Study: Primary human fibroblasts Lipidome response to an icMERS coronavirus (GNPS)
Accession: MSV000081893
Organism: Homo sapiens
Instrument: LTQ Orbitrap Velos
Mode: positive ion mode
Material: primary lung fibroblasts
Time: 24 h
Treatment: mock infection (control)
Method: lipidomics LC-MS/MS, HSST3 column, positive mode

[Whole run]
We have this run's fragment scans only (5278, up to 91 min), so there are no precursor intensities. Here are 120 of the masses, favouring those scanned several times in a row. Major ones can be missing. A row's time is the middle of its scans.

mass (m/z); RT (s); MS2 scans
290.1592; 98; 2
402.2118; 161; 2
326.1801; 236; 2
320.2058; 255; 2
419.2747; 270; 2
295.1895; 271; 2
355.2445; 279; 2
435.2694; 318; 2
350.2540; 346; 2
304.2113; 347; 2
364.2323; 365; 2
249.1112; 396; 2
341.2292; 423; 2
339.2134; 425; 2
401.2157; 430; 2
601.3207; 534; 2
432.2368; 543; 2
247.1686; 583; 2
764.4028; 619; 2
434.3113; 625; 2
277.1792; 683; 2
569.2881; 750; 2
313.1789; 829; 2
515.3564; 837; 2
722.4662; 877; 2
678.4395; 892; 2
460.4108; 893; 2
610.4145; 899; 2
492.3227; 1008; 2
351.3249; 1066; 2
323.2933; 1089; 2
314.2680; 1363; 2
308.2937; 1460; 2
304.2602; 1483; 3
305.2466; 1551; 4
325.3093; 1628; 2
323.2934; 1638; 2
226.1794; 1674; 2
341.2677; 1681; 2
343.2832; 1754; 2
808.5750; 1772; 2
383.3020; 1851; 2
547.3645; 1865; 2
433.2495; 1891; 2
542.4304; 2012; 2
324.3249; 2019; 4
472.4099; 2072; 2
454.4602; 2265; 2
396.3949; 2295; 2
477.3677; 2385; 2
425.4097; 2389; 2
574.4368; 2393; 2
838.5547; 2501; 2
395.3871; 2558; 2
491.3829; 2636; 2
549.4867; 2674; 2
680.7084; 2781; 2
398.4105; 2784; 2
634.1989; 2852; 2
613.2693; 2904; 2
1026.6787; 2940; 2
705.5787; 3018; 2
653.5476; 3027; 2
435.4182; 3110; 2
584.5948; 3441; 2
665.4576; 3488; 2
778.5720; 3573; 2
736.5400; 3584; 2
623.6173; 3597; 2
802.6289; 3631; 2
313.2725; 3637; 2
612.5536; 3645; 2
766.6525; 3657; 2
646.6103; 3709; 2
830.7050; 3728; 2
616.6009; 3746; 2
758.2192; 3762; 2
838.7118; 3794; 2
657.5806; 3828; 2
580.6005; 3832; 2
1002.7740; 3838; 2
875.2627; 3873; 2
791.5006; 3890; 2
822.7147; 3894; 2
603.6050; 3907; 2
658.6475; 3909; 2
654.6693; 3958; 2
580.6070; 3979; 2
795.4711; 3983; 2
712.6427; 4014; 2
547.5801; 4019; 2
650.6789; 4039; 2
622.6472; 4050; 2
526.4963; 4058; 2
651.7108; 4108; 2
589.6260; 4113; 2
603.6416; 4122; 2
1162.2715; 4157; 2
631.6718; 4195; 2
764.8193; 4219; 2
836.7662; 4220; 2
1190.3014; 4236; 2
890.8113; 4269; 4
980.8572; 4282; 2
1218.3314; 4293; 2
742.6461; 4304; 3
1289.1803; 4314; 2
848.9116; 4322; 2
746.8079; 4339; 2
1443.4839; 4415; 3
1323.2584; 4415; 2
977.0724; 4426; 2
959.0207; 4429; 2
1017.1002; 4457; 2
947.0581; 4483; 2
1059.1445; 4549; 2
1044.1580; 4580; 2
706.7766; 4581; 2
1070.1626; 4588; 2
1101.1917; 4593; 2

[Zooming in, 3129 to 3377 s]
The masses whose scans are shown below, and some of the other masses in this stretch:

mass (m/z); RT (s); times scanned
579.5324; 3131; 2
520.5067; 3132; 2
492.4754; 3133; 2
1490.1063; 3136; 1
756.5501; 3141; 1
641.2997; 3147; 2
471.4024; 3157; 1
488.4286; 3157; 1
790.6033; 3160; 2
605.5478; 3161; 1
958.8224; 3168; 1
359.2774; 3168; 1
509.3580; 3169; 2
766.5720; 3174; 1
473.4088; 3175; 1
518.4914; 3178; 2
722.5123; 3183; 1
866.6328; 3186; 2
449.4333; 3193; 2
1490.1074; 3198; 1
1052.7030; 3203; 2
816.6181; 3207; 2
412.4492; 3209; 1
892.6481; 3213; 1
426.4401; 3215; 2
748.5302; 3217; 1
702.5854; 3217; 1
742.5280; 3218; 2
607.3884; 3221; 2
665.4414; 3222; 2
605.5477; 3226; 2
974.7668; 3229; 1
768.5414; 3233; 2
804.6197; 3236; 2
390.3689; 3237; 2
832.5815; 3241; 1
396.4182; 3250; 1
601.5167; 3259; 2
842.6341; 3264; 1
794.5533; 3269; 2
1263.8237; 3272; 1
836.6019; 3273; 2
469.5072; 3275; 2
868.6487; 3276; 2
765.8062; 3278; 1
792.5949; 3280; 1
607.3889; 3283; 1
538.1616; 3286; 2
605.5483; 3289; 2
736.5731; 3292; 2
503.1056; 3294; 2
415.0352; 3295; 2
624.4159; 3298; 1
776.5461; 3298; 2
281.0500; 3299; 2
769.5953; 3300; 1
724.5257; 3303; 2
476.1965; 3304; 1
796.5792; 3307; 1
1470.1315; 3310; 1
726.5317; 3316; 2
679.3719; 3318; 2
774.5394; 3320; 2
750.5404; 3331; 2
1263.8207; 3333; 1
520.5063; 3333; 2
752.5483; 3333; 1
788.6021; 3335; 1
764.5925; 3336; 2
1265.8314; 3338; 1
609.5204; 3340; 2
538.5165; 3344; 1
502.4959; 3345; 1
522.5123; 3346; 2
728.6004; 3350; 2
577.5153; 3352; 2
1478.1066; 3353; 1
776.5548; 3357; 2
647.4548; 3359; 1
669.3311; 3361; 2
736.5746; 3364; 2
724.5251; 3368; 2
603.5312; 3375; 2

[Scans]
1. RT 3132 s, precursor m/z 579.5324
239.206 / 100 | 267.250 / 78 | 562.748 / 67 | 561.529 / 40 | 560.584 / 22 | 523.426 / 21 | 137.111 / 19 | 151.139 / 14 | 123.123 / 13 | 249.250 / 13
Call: The ion is C37H71O4+. A better scan would help confirm this.

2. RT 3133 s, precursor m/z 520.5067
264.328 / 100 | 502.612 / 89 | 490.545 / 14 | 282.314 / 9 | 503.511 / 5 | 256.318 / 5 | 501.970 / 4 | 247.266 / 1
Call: Ion formula probably C34H66NO2+. Much of the strong signal is not assigned to this ion.

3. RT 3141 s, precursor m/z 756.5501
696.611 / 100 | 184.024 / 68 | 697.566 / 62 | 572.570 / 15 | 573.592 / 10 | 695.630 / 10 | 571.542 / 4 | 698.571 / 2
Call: Ion formula probably C42H79NO8P+. A better scan would help confirm this.

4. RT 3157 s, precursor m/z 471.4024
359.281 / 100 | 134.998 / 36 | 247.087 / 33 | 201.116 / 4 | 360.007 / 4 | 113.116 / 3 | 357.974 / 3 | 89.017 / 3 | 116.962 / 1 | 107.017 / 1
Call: The ion is C28H55O5+. A better scan would help confirm this.

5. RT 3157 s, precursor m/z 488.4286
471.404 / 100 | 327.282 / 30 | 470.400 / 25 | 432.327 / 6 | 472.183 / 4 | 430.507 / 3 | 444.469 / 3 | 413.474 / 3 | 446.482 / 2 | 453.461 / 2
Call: Ion formula probably C28H58NO5+. Estimated probability 0.81.
Peaks: 471.404 C28H55O5+

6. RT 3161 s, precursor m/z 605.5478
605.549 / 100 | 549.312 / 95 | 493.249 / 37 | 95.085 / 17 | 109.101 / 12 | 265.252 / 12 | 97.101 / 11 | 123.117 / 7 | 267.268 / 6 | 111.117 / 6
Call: Ion formula probably C39H73O4+.

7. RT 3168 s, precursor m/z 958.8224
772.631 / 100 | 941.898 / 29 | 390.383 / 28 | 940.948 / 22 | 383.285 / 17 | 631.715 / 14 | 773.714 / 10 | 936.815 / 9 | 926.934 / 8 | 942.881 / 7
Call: Ion formula probably C56H112NO10+. Another ion of the same compound would help confirm this. Estimated probability 0.65.
Peaks: 772.631 C44H86NO9+

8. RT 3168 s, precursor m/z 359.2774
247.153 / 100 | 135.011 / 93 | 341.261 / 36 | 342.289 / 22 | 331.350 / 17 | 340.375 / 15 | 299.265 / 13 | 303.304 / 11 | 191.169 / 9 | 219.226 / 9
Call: Ion formula probably C20H39O5+. Much of the strong signal is not assigned to this ion.

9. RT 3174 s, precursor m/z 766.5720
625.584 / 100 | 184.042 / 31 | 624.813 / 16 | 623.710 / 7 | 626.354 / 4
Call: Ion formula probably C44H81NO7P+. Estimated probability 0.85. Class: Glycerophospholipids.

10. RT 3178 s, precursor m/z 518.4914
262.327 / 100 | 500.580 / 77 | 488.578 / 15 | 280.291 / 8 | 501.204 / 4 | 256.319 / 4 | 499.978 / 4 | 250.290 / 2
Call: The ion is C34H64NO2+. A better scan would help confirm this. Much of the strong signal is not assigned to this ion.

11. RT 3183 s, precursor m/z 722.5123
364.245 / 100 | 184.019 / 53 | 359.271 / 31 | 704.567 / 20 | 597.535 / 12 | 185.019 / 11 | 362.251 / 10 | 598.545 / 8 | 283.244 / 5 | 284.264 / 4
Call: Ion formula probably C41H73NO7P+. A better scan would help confirm this.

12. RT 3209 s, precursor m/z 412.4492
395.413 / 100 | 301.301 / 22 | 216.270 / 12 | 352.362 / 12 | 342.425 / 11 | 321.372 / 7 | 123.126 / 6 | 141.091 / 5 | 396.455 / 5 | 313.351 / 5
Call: Ion formula probably C27H58NO+.

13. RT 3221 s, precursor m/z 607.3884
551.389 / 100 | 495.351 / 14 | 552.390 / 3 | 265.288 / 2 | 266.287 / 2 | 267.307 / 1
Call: Ion formula probably C38H56O4P+. A better scan would help confirm this. Much of the strong signal is not assigned to this ion.

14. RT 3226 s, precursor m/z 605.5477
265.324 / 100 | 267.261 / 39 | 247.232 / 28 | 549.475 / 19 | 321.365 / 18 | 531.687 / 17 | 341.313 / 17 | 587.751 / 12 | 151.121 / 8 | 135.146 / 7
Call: The ion is C39H73O4+. A better scan would help confirm this.

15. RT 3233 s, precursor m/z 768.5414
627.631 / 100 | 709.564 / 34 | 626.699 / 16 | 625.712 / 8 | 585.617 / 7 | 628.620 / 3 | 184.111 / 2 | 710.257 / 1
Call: The ion is C43H77NO8P+. What was isolated is the M+2 isotope of that ion.

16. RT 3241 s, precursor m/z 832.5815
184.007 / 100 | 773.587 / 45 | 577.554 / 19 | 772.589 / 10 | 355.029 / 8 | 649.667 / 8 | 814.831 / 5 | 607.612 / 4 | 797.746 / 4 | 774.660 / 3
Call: Ion formula probably C48H83NO8P+. Estimated probability 0.77.
Peaks: 577.554 C38H73O3+

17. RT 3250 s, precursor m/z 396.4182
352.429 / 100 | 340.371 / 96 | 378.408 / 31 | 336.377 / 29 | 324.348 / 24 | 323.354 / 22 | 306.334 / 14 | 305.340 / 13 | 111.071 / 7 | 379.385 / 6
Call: Ion formula probably C26H54NO+.

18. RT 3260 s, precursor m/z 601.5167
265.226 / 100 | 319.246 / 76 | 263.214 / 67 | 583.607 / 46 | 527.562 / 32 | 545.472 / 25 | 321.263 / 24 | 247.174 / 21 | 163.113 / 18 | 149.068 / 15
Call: Ion formula probably C39H69O4+. A better scan would help confirm this. Much of the strong signal is not assigned to this ion.

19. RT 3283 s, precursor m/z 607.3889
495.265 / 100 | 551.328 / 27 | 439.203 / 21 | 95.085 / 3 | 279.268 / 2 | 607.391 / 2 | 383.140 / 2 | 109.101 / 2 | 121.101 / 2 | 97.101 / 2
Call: Ion C38H56O4P+, likely [M+H]+ of C38H55O4P; structure open. Estimated probability 0.87. Class: Organic phosphoric acids and derivatives.
Ranked candidates for C38H55O4P [M+H]+: 16% CC(C)(C)c1ccc(OP(=O)(Oc2ccc(C(C)(C)C)cc2C(C)(C)C)Oc2ccc(C(C)(C)C)cc2C(C)(C)C)cc1 (in silico) | 4% (2-tert-butylphenyl) bis(2,4-ditert-butylphenyl) phosphate, CC(C)(C)c1ccc(OP(=O)(Oc2ccccc2C(C)(C)C)Oc2ccc(C(C)(C)C)cc2C(C)(C)C)c(C(C)(C)C)c1 | 80% other
Peaks: 439.203 C26H32O4P+ | 495.265 C30H40O4P+ | 551.328 C34H48O4P+ | 607.391 precursor

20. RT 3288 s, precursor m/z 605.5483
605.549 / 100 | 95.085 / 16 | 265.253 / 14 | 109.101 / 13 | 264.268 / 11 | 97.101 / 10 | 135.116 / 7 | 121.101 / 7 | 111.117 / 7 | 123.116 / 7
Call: Ion C39H73O4+, likely [M+H-H2O]+ of C39H74O5; structure open. Estimated probability 0.93. Class: Glycerolipids.
Peaks: 95.085 C7H11+ | 97.101 C7H13+ | 109.101 C8H13+ | 111.117 C8H15+ | 121.101 C9H13+ | 123.116 C9H15+ | 135.116 C10H15+ | 265.253 C18H33O+ | 605.549 precursor

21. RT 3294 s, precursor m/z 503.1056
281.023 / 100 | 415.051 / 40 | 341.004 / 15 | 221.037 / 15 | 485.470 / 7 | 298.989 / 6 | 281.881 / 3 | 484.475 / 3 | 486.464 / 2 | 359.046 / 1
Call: Likely siloxane background ion. A better scan would help confirm this. Estimated probability 0.93.

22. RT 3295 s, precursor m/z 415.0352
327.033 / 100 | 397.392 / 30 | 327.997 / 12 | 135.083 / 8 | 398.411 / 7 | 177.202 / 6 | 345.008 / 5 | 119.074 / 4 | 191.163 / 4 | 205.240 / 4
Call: Likely inorganic or metal-containing ion. A better scan would help confirm this. Estimated probability 0.78.

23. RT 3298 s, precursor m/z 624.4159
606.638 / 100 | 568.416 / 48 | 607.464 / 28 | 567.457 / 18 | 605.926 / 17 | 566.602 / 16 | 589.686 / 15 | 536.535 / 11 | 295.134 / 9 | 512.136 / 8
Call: Ion formula probably C38H59NO4P+. Another ion of the same compound would help confirm this.

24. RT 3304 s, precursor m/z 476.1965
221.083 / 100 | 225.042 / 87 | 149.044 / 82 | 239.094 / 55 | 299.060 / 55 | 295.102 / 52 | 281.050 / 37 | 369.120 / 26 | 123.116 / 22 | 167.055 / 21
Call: Low-mass fragments fit 123.116 C9H15+.

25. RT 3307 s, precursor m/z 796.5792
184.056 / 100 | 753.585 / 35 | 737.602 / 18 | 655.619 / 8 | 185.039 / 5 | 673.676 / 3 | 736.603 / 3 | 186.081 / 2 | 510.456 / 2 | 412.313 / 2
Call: The ion is C45H83NO8P+. A better scan would help confirm this. Much of the strong signal is not assigned to this ion.

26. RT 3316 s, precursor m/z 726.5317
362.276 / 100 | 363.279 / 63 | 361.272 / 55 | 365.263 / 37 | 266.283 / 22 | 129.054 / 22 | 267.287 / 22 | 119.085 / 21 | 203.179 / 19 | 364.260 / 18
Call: Ion formula probably C41H75NO7P+. What was isolated is the M+2 isotope of that ion. Estimated probability 0.88.

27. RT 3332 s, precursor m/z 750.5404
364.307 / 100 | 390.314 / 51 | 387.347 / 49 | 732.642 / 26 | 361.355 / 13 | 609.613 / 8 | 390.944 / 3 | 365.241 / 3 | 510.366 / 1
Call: The ion is C43H77NO7P+. A better scan would help confirm this.

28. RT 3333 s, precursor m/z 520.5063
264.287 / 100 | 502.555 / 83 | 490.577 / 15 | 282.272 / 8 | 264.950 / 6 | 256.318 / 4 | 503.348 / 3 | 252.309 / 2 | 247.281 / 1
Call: The ion is C34H66NO2+. A better scan would help confirm this. Much of the strong signal is not assigned to this ion.

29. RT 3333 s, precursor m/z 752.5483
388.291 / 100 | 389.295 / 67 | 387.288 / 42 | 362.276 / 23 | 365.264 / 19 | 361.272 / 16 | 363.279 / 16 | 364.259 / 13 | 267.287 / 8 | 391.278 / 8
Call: Ion formula probably C43H77NO7P+. What was isolated is the M+2 isotope of that ion. Estimated probability 0.75.

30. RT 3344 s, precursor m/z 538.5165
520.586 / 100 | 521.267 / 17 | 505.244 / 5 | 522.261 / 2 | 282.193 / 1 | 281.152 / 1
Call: Ion formula probably C34H68NO3+. A better scan would help confirm this. Much of the strong signal is not assigned to this ion.

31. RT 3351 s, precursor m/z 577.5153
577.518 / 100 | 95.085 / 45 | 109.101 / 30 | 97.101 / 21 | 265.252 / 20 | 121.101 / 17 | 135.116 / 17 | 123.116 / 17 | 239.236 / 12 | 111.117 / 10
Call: The ion is C37H69O4+. Estimated probability 1.00. Class: Glycerolipids.
Peaks: 95.085 C7H11+ | 97.101 C7H13+ | 109.101 C8H13+ | 111.117 C8H15+ | 121.101 C9H13+ | 123.116 C9H15+ | 135.116 C10H15+ | 239.236 C16H31O+ | 265.252 C18H33O+ | 577.518 precursor

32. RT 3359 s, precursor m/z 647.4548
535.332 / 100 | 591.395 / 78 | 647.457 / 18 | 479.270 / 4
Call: Likely Irgafos 168, CC(C)(C)c1ccc(OP(Oc2ccc(C(C)(C)C)cc2C(C)(C)C)Oc2ccc(C(C)(C)C)cc2C(C)(C)C)c(C(C)(C)C)c1 or a close isomer (C42H63O3P, [M+H]+). Estimated probability 0.72. Class: Benzene and substituted derivatives.
Ranked candidates for C42H63O3P [M+H]+: 41% Irgafos 168, CC(C)(C)c1ccc(OP(Oc2ccc(C(C)(C)C)cc2C(C)(C)C)Oc2ccc(C(C)(C)C)cc2C(C)(C)C)c(C(C)(C)C)c1 | 59% other
Peaks: 479.270 C30H40O3P+ | 535.332 C34H48O3P+ | 591.395 C38H56O3P+ | 647.457 precursor

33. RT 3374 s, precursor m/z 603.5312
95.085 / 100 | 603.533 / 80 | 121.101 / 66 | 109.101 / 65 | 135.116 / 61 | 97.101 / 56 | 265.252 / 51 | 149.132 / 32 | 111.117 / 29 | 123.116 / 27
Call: Ion C39H71O4+, likely [M+H-H2O]+ of C39H72O5; structure open. Estimated probability 0.96. Class: Glycerolipids.
Peaks: 95.085 C7H11+ | 97.101 C7H13+ | 109.101 C8H13+ | 111.117 C8H15+ | 121.101 C9H13+ | 123.116 C9H15+ | 135.116 C10H15+ | 149.132 C11H17+ | 265.252 C18H33O+ | 603.533 precursor

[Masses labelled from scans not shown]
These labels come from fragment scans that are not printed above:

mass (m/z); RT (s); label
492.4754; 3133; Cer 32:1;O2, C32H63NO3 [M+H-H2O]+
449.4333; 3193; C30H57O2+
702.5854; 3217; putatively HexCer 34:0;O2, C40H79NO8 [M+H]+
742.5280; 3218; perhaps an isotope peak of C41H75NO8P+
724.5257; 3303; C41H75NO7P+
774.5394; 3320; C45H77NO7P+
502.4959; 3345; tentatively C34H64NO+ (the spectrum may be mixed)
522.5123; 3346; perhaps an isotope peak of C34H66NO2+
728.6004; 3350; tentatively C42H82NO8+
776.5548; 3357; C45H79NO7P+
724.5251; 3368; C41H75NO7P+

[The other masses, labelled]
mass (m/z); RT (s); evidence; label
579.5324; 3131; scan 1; probably C37H71O4+
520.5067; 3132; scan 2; tentatively C34H66NO2+ (the spectrum may be mixed)
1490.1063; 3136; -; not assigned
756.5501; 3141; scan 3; tentatively C42H79NO8P+
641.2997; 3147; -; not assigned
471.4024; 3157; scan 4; probably C28H55O5+
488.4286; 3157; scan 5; tentatively C28H58NO5+
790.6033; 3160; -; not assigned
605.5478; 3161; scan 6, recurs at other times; tentatively C39H73O4+ (perhaps background, or a peak's tail)
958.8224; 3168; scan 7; tentatively C56H112NO10+
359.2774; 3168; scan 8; tentatively C20H39O5+ (the spectrum may be mixed)
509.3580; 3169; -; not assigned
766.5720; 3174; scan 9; tentatively C44H81NO7P+
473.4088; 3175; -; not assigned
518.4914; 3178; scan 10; probably C34H64NO2+ (the spectrum may be mixed)
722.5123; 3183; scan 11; tentatively C41H73NO7P+
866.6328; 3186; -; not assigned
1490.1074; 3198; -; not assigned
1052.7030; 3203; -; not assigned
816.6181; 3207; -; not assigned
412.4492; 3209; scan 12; tentatively C27H58NO+
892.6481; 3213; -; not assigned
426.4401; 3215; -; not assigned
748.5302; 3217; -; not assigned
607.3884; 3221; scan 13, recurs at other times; tentatively C38H56O4P+ (the spectrum may be mixed) (perhaps background, or a peak's tail)
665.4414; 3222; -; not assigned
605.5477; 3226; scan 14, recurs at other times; probably C39H73O4+ (perhaps background, or a peak's tail)
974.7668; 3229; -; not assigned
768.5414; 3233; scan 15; perhaps an isotope peak of C43H77NO8P+
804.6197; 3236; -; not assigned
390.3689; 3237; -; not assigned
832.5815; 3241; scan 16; tentatively C48H83NO8P+
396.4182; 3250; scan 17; tentatively C26H54NO+
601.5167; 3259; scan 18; tentatively C39H69O4+ (the spectrum may be mixed)
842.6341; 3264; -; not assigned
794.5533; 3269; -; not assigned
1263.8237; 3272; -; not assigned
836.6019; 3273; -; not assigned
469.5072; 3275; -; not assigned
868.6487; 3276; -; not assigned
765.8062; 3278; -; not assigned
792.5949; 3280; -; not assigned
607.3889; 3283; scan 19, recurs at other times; probably C38H55O4P [M+H]+ (perhaps background, or a peak's tail)
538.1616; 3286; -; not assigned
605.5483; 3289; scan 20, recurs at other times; probably C39H74O5 [M+H-H2O]+ (perhaps background, or a peak's tail)
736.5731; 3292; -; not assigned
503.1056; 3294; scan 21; probably a siloxane background ion
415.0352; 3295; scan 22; probably an inorganic or metal-containing ion
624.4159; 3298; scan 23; tentatively C38H59NO4P+
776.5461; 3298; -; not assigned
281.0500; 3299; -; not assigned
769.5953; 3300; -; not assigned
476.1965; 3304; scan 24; not assigned
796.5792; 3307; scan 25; probably C45H83NO8P+ (the spectrum may be mixed)
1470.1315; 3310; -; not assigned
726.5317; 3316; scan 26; perhaps an isotope peak of C41H75NO7P+
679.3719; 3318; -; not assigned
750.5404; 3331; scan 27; probably C43H77NO7P+
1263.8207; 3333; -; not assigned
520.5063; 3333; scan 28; probably C34H66NO2+ (the spectrum may be mixed)
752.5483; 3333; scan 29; perhaps an isotope peak of C43H77NO7P+
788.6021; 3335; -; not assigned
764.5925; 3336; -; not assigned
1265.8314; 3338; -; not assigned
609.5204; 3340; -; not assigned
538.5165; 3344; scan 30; tentatively C34H68NO3+ (the spectrum may be mixed)
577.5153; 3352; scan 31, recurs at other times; C37H69O4+ (perhaps background, or a peak's tail)
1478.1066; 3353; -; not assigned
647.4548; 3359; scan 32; likely Irgafos 168 or an isomer, C42H63O3P [M+H]+, usually a lab contaminant
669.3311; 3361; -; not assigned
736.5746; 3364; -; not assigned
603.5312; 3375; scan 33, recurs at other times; probably C39H72O5 [M+H-H2O]+ (perhaps background, or a peak's tail)